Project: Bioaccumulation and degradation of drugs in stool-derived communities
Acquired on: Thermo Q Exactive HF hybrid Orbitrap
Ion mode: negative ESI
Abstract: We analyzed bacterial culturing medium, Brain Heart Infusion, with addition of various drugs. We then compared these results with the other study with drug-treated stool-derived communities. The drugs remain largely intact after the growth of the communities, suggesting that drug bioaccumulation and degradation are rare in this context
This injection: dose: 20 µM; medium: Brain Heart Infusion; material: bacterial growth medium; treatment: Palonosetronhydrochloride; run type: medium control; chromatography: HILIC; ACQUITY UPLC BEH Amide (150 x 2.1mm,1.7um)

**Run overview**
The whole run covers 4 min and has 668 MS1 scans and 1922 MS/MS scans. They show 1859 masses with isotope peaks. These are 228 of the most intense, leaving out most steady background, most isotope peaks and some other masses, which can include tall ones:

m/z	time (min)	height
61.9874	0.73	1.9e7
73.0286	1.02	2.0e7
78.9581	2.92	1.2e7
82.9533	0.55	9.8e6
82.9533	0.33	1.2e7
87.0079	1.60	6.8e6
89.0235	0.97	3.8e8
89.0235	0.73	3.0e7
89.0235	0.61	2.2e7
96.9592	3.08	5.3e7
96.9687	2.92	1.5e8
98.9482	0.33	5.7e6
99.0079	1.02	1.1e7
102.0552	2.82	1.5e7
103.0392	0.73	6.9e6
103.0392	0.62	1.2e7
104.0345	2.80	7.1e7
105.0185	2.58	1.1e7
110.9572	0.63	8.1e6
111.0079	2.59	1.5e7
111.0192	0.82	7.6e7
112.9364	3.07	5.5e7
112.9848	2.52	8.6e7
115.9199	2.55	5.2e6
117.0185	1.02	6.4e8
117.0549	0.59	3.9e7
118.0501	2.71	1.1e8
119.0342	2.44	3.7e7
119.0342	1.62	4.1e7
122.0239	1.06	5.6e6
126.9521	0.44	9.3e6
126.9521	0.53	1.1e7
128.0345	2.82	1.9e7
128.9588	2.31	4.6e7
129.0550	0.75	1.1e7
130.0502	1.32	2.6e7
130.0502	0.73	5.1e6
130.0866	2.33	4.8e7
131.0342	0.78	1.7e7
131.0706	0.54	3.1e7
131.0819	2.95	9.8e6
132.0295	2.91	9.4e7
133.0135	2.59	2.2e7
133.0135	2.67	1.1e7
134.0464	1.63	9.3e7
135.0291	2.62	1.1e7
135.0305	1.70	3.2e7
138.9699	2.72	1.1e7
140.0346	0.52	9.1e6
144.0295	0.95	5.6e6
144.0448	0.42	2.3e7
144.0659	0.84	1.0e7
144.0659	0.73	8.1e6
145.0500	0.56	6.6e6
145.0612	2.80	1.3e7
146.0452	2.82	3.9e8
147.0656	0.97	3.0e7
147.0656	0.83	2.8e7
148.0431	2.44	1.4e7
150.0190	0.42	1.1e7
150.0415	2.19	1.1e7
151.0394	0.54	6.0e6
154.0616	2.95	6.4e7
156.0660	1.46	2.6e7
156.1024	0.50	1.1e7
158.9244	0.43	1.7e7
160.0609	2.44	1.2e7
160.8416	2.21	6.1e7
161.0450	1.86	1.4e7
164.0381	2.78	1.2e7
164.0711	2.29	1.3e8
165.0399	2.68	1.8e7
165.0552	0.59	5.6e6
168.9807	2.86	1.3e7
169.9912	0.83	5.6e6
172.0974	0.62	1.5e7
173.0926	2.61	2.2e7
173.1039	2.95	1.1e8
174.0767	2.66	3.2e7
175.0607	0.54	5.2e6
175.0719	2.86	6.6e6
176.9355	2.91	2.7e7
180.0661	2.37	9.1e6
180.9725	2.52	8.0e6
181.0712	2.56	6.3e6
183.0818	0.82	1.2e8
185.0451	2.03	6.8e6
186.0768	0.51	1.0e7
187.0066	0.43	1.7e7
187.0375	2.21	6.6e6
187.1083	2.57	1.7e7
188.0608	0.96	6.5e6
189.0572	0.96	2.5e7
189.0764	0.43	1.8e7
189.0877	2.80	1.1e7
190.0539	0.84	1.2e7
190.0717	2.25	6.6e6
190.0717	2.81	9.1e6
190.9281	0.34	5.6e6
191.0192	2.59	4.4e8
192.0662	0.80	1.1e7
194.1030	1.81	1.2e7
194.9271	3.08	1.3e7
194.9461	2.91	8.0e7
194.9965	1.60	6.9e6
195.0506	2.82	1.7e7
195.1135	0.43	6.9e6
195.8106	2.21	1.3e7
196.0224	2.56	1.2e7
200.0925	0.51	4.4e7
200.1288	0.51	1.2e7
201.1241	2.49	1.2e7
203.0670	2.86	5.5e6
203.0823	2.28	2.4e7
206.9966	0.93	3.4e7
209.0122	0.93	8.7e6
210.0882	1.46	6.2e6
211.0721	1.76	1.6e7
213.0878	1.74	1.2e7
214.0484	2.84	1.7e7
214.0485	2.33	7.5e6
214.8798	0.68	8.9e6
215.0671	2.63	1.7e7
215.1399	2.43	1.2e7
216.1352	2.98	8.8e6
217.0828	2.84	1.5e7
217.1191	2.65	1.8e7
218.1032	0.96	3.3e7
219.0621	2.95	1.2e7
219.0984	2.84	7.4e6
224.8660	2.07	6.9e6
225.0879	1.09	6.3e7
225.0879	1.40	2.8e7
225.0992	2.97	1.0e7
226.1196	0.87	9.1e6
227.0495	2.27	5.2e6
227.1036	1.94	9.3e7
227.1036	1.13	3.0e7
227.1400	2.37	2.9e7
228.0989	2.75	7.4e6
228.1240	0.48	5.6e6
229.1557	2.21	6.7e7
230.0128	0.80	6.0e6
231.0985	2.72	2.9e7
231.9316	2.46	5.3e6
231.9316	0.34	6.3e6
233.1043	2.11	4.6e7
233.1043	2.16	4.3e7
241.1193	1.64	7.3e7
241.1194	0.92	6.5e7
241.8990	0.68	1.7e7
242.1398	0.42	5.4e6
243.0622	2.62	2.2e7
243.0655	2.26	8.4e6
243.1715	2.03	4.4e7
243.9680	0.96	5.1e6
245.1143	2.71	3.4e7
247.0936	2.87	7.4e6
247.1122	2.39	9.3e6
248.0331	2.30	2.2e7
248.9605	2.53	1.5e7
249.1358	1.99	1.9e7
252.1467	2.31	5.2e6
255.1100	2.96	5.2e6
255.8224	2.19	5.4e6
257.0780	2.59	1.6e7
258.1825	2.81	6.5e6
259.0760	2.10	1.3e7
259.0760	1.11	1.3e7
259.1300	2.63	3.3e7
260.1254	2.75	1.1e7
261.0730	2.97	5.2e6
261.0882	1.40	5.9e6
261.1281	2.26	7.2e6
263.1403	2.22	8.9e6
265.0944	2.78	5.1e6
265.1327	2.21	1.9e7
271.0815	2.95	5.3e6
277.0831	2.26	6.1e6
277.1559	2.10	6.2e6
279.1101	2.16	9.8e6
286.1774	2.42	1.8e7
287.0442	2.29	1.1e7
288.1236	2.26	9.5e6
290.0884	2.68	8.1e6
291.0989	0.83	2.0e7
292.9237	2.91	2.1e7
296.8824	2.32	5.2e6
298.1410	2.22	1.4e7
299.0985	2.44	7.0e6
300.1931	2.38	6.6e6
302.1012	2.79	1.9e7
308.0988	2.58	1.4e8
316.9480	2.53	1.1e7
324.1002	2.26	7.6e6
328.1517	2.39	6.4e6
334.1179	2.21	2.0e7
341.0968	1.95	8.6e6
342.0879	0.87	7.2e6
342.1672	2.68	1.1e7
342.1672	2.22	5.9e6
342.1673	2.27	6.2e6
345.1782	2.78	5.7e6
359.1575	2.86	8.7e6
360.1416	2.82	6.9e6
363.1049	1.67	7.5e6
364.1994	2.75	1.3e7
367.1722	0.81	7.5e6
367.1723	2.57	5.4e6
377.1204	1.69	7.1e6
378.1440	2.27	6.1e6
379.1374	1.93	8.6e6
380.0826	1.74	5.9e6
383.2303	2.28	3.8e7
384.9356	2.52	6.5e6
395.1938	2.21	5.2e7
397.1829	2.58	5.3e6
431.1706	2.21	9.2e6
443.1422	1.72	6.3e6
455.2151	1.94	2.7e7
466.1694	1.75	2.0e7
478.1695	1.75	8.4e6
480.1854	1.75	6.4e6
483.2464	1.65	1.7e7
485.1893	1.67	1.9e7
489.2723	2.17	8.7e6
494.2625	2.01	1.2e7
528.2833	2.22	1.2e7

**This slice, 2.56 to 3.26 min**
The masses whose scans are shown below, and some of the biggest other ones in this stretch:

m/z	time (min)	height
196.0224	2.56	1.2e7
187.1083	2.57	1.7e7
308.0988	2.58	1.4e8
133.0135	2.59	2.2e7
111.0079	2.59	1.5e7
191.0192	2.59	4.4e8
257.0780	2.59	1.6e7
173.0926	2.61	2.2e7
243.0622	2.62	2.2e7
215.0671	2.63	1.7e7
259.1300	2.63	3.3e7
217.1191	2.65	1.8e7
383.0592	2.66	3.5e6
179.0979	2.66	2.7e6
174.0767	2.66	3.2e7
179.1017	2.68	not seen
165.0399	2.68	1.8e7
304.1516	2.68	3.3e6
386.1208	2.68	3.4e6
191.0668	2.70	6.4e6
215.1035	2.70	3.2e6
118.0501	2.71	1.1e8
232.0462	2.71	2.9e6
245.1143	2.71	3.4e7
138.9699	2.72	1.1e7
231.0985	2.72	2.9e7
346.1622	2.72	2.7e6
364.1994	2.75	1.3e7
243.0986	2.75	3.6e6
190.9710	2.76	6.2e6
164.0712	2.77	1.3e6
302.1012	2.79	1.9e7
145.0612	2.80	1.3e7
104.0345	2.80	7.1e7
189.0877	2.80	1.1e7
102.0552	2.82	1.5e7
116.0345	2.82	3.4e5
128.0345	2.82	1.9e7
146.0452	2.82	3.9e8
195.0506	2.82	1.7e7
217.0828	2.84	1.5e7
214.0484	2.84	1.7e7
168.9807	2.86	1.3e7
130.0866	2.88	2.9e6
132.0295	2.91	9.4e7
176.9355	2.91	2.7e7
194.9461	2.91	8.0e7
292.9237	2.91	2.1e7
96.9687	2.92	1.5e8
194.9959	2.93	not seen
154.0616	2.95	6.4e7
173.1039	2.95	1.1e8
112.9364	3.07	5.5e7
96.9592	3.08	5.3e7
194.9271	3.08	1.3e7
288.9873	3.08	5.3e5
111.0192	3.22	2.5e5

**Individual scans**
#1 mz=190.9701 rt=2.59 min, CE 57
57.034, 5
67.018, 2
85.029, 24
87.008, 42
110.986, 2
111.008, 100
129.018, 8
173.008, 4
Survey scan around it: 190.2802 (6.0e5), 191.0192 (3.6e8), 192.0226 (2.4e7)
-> No annotation. The spectrum may be mixed.

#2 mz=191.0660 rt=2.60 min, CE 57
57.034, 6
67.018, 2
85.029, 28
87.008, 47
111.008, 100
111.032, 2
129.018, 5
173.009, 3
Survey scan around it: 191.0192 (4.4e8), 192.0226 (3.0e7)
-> Ion formula probably C6H11N2O5-. The spectrum may be mixed.
Annotated peaks: m/z 57.034 C3H5O-; m/z 85.029 C4H5O2-; m/z 87.008 C3H3O3-; m/z 111.008 C5H3O3-; m/z 129.018 C5H5O4- loss of CH6N2O

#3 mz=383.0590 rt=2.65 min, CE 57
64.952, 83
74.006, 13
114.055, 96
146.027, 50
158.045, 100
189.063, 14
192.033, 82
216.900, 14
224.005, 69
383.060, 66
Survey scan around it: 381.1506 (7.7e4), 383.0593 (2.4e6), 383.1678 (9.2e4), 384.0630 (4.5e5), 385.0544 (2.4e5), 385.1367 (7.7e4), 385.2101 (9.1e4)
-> Ion formula probably C12H19N2O8S2-. Class: Carboxylic acids and derivatives.
Annotated peaks: m/z 64.952 HS2-; m/z 74.006 C2H4NS-; m/z 114.055 C5H8NO2-; m/z 146.027 C5H8NO2S-; m/z 158.045 C6H8NO4-; m/z 192.033 C6H10NO4S-; m/z 224.005 C6H10NO4S2-; m/z 383.060 C12H19N2O8S2- (precursor)

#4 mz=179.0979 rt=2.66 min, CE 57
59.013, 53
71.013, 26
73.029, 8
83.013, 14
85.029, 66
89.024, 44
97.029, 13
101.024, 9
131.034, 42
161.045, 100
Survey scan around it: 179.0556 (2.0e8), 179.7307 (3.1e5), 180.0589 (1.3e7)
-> Not annotated. The spectrum may be mixed.

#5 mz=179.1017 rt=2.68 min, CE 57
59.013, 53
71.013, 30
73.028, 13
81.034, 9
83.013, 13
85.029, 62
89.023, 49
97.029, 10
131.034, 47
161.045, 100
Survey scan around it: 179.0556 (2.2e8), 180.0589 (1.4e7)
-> Not annotated. The spectrum may be mixed.

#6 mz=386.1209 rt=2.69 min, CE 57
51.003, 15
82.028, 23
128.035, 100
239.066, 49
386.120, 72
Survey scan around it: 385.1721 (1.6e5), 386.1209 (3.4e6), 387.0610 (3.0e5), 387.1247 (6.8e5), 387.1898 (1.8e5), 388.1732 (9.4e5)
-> Ion formula C15H20N3O9-; adduct and structure open. A better scan would help confirm this.
Annotated peaks: m/z 82.028 C4H4NO-; m/z 128.035 C5H6NO3-; m/z 239.066 C10H11N2O5-; m/z 386.120 C15H20N3O9- (precursor)

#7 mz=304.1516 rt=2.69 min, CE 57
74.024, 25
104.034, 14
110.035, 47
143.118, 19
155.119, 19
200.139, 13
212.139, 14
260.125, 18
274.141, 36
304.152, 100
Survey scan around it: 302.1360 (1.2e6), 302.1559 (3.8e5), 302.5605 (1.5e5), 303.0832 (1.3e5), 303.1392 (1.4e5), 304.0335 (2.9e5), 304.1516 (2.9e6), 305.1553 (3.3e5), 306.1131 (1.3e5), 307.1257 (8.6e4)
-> Ion formula probably C12H22N3O6-.
Annotated peaks: m/z 74.024 C2H4NO2-; m/z 104.034 C3H6NO3-; m/z 110.035 C4H4N3O-; m/z 143.118 C7H15N2O-; m/z 155.119 C8H15N2O-; m/z 200.139 C9H18N3O2-; m/z 212.139 C10H18N3O2- loss of C2H4O4; m/z 274.141 C11H20N3O5- loss of CH2O; m/z 304.152 C12H22N3O6- (precursor)

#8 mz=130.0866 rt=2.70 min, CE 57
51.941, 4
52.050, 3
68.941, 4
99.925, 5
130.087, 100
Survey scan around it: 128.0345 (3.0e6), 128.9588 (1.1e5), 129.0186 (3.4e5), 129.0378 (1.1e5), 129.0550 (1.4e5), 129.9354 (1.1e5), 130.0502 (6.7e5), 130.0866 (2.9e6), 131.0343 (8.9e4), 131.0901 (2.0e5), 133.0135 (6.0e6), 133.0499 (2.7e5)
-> Ion formula probably C6H12NO2-.

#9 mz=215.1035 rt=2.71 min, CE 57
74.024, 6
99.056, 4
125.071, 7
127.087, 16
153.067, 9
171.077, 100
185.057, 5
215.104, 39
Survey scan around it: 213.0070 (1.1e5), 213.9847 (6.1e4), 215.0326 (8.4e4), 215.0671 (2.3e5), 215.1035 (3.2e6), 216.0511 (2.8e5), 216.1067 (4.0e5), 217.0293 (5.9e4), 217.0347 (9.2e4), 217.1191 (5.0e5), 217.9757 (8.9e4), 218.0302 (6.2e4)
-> [M-H]- of C9H16N2O4; probably prolylthreonine, CC(O)C(NC(=O)C1CCCN1)C(=O)O or a near isomer. Class: Carboxylic acids and derivatives.
Annotated peaks: m/z 74.024 C2H4NO2-; m/z 99.056 C4H7N2O-; m/z 125.071 C6H9N2O- loss of C3H6O3; m/z 127.087 C6H11N2O- loss of C3H4O3; m/z 153.067 C7H9N2O2- loss of C2H6O2; m/z 171.077 C7H11N2O3- loss of C2H4O; m/z 185.057 C7H9N2O4- loss of C2H6; m/z 215.104 C9H15N2O4- (precursor)

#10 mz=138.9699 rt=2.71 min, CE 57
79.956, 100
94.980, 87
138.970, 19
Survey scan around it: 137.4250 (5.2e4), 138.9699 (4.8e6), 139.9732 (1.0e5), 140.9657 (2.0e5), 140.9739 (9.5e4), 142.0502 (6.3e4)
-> [M-H]- of C2H4O5S, probably Sulfoacetic acid, O=C(O)CS(=O)(=O)O. Class: Organic sulfonic acids and derivatives.
Annotated peaks: m/z 94.980 CH3O3S- loss of CO2; m/z 138.970 C2H3O5S- (precursor)
Structure candidates for C2H4O5S [M-H]-, most likely first: 0.80 Sulfoacetic acid, O=C(O)CS(=O)(=O)O; 0.20 other

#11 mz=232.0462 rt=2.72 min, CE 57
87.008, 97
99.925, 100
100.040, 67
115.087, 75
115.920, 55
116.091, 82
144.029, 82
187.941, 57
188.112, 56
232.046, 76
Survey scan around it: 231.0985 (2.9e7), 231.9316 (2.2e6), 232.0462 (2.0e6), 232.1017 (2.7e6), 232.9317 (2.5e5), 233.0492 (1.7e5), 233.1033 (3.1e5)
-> Ion formula C8H10NO7-; adduct and structure open. The spectrum may be mixed.

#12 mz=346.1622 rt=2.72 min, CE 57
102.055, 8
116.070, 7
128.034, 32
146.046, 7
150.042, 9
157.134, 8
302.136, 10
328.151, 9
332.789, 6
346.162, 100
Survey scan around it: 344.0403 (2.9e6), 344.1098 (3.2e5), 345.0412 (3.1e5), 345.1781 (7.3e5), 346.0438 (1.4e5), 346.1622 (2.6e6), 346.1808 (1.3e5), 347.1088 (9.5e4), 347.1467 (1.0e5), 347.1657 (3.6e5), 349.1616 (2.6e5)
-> Ion formula probably C14H24N3O7-.
Annotated peaks: m/z 102.055 C4H8NO2-; m/z 116.070 C5H10NO2-; m/z 128.034 C5H6NO3-; m/z 146.046 C5H8NO4-; m/z 157.134 C8H17N2O-; m/z 302.136 C12H20N3O6- loss of C2H4O; m/z 328.151 C14H22N3O6- loss of H2O; m/z 346.162 C14H24N3O7- (precursor)

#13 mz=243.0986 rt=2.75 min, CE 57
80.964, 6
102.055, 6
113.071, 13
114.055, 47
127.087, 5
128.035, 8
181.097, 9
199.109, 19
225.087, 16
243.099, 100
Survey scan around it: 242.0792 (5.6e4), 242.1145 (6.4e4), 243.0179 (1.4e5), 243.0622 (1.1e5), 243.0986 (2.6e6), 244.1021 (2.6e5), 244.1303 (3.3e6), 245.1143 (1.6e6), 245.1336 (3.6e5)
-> [M-H]- of C10H16N2O5; a weak lead is Prolylglutamic acid, O=C(O)CCC(NC(=O)C1CCCN1)C(=O)O or something close to it. Class: Carboxylic acids and derivatives.
Annotated peaks: m/z 102.055 C4H8NO2-; m/z 113.071 C5H9N2O-; m/z 114.055 C5H8NO2-; m/z 127.087 C6H11N2O-; m/z 128.035 C5H6NO3-; m/z 181.097 C9H13N2O2- loss of CH2O3; m/z 199.109 C9H15N2O3- loss of CO2; m/z 225.087 C10H13N2O4- loss of H2O; m/z 243.099 C10H15N2O5- (precursor)

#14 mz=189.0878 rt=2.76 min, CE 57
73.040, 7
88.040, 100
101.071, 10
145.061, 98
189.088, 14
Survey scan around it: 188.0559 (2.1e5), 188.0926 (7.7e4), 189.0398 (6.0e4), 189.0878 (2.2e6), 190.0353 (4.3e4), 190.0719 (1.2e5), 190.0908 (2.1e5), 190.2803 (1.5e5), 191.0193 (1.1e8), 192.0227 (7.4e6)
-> [M-H]- of C7H14N2O4; a weak lead is H-thr-ala-oh, CC(NC(=O)C(N)C(C)O)C(=O)O or something close to it. Class: Carboxylic acids and derivatives.
Annotated peaks: m/z 73.040 C2H5N2O-; m/z 88.040 C3H6NO2-; m/z 101.071 C4H9N2O- loss of C3H4O3; m/z 145.061 C5H9N2O3- loss of C2H4O; m/z 189.088 C7H13N2O4- (precursor)

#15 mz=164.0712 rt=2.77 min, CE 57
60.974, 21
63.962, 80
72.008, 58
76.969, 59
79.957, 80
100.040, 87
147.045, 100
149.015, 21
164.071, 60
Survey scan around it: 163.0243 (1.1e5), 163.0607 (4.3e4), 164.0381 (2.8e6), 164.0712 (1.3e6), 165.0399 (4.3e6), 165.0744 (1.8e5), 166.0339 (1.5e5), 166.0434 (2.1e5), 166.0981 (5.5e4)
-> [M-H]- of C9H11NO2: Phenylalanine, NC(Cc1ccccc1)C(=O)O. The spectrum may be mixed.

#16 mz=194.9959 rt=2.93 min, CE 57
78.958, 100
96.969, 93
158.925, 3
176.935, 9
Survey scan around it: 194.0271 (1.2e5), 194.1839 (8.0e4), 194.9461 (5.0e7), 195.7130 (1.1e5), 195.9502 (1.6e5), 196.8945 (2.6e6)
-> Reads as inorganic or metal-containing ion. The spectrum may be mixed.

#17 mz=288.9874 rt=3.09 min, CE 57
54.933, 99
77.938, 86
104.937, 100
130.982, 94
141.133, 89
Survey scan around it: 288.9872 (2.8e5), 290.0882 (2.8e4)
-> Reads as inorganic or metal-containing ion.

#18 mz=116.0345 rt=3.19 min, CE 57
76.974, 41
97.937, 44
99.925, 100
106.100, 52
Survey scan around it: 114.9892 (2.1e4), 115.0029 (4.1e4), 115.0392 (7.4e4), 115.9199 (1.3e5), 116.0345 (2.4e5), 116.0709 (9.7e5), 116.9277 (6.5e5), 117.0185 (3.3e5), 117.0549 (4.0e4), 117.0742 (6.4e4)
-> Ion formula probably C4H6NO3-. The spectrum may be mixed.

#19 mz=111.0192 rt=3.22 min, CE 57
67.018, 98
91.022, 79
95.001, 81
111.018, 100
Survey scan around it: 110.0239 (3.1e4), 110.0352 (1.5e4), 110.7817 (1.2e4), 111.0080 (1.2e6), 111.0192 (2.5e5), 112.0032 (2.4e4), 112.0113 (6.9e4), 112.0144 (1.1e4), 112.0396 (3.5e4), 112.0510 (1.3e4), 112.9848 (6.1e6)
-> Ion formula probably C4H3N2O2-. The spectrum may be mixed.

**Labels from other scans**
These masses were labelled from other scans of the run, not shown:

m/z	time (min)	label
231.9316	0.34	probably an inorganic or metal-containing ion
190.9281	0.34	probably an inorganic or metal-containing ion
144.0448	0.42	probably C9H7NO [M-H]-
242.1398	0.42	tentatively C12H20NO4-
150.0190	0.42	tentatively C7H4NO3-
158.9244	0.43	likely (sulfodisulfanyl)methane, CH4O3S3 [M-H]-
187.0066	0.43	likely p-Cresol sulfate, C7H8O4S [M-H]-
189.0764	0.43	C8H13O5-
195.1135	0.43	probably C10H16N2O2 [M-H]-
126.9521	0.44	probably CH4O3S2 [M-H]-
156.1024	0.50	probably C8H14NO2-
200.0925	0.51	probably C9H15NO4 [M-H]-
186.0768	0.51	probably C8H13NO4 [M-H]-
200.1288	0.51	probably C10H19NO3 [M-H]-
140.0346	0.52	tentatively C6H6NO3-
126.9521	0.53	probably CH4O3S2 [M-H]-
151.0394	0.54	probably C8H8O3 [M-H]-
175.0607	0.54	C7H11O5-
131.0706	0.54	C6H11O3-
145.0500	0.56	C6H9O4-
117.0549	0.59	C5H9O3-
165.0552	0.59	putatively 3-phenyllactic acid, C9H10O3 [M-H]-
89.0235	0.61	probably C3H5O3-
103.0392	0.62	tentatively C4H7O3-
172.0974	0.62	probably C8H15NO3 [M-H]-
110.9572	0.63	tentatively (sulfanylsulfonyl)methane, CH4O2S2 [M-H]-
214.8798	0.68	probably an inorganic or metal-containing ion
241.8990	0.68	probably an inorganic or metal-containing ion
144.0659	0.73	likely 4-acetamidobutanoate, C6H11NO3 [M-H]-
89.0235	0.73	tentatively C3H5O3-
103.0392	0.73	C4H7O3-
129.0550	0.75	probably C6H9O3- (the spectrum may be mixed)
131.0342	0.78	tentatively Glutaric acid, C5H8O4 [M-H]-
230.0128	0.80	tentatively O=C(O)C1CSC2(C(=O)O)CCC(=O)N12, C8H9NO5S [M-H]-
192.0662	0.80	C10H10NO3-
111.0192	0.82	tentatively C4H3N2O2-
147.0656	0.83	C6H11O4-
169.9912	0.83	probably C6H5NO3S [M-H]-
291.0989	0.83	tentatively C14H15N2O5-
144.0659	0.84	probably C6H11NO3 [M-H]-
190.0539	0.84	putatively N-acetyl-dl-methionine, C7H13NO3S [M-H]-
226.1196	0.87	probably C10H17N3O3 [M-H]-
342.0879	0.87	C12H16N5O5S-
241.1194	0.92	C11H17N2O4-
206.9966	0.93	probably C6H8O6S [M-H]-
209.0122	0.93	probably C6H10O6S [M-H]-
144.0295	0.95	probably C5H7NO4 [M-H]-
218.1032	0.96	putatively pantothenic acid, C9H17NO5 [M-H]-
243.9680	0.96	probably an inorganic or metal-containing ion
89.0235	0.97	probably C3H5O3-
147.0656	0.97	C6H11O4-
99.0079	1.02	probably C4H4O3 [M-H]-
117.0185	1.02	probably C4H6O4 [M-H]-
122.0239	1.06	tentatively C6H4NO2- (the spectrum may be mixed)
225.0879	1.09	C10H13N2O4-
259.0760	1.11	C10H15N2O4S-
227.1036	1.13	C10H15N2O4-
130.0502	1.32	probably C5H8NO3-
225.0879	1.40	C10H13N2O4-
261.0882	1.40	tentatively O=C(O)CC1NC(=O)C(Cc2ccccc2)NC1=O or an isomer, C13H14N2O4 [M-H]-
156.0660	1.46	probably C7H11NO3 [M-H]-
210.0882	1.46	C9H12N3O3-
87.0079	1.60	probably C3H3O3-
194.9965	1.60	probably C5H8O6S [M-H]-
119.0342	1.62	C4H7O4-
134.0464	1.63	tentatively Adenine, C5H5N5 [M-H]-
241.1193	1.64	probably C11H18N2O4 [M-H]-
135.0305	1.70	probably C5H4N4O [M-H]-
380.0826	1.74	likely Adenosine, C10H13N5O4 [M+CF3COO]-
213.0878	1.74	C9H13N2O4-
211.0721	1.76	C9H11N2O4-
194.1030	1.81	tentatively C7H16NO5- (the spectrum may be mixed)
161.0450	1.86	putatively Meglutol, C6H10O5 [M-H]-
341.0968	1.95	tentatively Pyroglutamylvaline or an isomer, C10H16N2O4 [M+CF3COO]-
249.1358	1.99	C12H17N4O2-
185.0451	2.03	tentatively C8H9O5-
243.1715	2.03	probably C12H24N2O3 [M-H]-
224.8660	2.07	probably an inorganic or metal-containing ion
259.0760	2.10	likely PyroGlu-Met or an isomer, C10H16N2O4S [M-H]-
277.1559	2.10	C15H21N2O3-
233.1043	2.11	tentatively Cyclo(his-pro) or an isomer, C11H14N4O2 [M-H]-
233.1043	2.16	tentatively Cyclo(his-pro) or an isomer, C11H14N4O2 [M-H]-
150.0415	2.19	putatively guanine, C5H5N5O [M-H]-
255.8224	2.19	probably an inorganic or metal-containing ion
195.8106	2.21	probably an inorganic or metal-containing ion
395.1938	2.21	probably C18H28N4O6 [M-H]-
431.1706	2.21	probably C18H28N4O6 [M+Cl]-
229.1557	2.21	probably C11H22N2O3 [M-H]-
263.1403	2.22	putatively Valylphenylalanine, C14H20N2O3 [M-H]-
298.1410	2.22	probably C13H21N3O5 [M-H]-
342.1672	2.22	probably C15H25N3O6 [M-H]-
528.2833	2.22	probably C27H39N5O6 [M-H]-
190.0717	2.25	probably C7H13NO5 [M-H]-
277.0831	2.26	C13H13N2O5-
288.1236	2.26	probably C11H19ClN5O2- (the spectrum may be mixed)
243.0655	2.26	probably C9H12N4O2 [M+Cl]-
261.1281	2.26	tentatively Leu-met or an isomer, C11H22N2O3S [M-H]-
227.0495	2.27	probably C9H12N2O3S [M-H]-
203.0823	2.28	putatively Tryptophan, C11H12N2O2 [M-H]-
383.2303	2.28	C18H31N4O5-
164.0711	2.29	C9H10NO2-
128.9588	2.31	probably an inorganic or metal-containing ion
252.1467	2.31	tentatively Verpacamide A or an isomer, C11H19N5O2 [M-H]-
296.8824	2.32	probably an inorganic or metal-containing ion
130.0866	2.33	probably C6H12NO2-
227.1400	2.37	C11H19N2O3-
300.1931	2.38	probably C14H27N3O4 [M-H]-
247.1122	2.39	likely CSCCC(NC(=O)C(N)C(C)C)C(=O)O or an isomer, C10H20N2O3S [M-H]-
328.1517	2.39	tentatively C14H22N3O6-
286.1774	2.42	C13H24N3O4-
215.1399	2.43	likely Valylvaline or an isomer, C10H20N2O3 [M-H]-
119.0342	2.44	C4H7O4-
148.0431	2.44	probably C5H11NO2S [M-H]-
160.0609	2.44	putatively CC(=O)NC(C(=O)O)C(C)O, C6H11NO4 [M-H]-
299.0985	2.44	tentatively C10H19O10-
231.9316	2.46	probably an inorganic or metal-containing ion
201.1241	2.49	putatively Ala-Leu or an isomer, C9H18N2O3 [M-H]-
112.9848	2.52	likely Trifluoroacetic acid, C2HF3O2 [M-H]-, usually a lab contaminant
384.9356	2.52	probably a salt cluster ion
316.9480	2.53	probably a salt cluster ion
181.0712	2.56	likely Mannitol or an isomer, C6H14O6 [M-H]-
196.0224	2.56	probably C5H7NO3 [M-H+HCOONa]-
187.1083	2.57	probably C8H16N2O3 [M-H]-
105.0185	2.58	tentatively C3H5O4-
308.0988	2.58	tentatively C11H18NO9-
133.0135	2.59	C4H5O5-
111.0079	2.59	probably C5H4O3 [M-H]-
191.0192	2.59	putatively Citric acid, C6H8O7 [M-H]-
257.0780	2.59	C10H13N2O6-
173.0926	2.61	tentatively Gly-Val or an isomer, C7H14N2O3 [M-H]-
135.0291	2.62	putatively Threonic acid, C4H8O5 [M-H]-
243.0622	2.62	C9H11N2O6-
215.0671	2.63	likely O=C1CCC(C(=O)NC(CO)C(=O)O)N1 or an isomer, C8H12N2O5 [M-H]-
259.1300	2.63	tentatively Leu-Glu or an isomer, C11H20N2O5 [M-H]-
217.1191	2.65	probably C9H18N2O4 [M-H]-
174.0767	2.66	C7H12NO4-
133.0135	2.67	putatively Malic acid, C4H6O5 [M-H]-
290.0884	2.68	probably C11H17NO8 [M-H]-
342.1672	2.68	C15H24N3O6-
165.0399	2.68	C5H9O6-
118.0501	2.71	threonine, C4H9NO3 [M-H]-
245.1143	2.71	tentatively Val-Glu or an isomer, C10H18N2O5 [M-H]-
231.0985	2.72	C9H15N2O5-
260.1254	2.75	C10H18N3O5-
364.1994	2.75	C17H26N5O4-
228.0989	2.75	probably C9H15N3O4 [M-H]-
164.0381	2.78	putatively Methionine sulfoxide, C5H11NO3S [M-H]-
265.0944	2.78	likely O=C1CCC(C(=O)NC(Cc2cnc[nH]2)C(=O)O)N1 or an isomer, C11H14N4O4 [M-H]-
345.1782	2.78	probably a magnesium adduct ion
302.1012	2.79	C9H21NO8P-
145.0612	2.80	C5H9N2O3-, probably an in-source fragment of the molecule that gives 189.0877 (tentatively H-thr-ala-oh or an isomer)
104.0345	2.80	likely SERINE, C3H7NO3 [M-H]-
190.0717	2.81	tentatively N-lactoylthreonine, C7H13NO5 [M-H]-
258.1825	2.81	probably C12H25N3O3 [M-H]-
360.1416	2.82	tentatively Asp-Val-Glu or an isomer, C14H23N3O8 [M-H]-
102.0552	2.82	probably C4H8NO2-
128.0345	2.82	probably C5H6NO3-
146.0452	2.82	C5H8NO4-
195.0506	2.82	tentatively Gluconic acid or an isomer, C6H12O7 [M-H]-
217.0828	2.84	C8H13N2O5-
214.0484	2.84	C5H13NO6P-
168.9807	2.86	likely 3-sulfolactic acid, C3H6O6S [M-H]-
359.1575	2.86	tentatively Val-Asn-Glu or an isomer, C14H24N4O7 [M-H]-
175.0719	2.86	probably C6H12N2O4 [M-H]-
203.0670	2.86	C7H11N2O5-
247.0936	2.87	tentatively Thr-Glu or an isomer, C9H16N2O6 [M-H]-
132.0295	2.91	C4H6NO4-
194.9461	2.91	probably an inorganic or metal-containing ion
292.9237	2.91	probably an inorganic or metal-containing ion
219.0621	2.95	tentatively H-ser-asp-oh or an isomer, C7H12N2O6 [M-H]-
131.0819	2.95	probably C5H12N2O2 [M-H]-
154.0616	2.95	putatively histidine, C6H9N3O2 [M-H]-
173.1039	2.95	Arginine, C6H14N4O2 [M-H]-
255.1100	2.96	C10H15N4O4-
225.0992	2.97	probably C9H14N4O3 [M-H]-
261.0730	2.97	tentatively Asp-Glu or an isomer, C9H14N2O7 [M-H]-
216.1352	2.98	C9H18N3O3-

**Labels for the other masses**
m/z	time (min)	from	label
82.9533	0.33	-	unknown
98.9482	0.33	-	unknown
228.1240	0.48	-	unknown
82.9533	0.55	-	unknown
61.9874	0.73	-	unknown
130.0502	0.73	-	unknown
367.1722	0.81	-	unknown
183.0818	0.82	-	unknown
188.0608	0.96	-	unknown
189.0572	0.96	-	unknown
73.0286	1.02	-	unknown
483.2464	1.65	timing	probably [2M-H]- of the molecule that gives 241.1193 (C11H18N2O4)
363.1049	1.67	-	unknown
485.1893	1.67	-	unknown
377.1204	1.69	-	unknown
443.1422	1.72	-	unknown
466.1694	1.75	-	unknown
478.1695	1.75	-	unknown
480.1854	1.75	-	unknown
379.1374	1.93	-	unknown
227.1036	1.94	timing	probably [M-H]- of the molecule that gives 341.0968 (tentatively Pyroglutamylvaline or an isomer)
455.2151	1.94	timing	probably [2M-H]- of the molecule that gives 341.0968 (tentatively Pyroglutamylvaline or an isomer)
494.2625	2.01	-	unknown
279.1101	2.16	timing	probably [M+HCOO]- of the molecule that gives 233.1043 (tentatively Cyclo(his-pro) or an isomer)
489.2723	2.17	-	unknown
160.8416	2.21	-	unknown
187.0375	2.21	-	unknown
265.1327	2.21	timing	probably [M+Cl]- of the molecule that gives 229.1557 (C11H22N2O3)
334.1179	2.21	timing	probably [M+Cl]- of the molecule that gives 298.1410 (C13H21N3O5)
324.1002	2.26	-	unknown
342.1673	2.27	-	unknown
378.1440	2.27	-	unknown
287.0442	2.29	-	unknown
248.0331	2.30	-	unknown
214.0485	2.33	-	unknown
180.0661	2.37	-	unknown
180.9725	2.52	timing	probably [M-H+HCOONa]- of the molecule that gives 112.9848 (likely Trifluoroacetic acid), usually a lab contaminant
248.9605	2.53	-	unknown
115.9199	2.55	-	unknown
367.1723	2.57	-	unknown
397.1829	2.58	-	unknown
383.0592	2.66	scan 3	tentatively C12H19N2O8S2-
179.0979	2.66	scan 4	unknown
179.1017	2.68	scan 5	unknown
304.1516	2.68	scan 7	tentatively C12H22N3O6-
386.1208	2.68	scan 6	probably C15H20N3O9-
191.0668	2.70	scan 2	tentatively C6H11N2O5- (the spectrum may be mixed)
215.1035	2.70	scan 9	likely prolylthreonine or an isomer, C9H16N2O4 [M-H]-
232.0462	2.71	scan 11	probably C8H10NO7- (the spectrum may be mixed)
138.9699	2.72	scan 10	likely Sulfoacetic acid, C2H4O5S [M-H]-
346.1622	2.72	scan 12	tentatively C14H24N3O7-
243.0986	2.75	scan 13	tentatively Prolylglutamic acid or an isomer, C10H16N2O5 [M-H]-
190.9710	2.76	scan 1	unknown
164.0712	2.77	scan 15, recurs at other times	likely Phenylalanine, C9H11NO2 [M-H]- (the spectrum may be mixed) (perhaps background, or a peak's tail)
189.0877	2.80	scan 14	tentatively H-thr-ala-oh or an isomer, C7H14N2O4 [M-H]-
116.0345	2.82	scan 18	tentatively C4H6NO3- (the spectrum may be mixed)
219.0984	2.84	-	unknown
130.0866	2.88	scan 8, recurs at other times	tentatively C6H12NO2- (perhaps background, or a peak's tail)
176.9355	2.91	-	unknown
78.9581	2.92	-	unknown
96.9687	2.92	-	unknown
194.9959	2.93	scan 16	probably an inorganic or metal-containing ion (not in the survey scan, so doubtful)
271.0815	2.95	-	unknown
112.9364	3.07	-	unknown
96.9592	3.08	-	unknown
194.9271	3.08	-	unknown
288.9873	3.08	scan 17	probably an inorganic or metal-containing ion
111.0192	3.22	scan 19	tentatively C4H3N2O2- (the spectrum may be mixed)

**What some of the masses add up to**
- At 1.64 min, 2 masses probably come from one molecule, C11H18N2O4: 241.1193 [M-H]- and 483.2464 [2M-H]-.
- At 1.95 min, 3 masses probably come from one molecule, tentatively Pyroglutamylvaline or an isomer (C10H16N2O4): 341.0968 [M+CF3COO]-, 227.1036 [M-H]- and 455.2151 [2M-H]-.
- At 2.16 min, 2 masses probably come from one molecule, tentatively Cyclo(his-pro) or an isomer (C11H14N4O2): 233.1043 [M-H]- and 279.1101 [M+HCOO]-.
- At 2.21 min, 2 masses probably come from one molecule, C11H22N2O3: 229.1557 [M-H]- and 265.1327 [M+Cl]-.
- At 2.22 min, 2 masses probably come from one molecule, C13H21N3O5: 298.1410 [M-H]- and 334.1179 [M+Cl]-.
- At 2.52 min, 2 masses probably come from one molecule, likely Trifluoroacetic acid (C2HF3O2), usually a lab contaminant: 112.9848 [M-H]- and 180.9725 [M-H+HCOONa]-.
- At 2.80 min, 2 masses probably come from one molecule, tentatively H-thr-ala-oh or an isomer (C7H14N2O4): 189.0877 [M-H]- and 145.0612 fragment.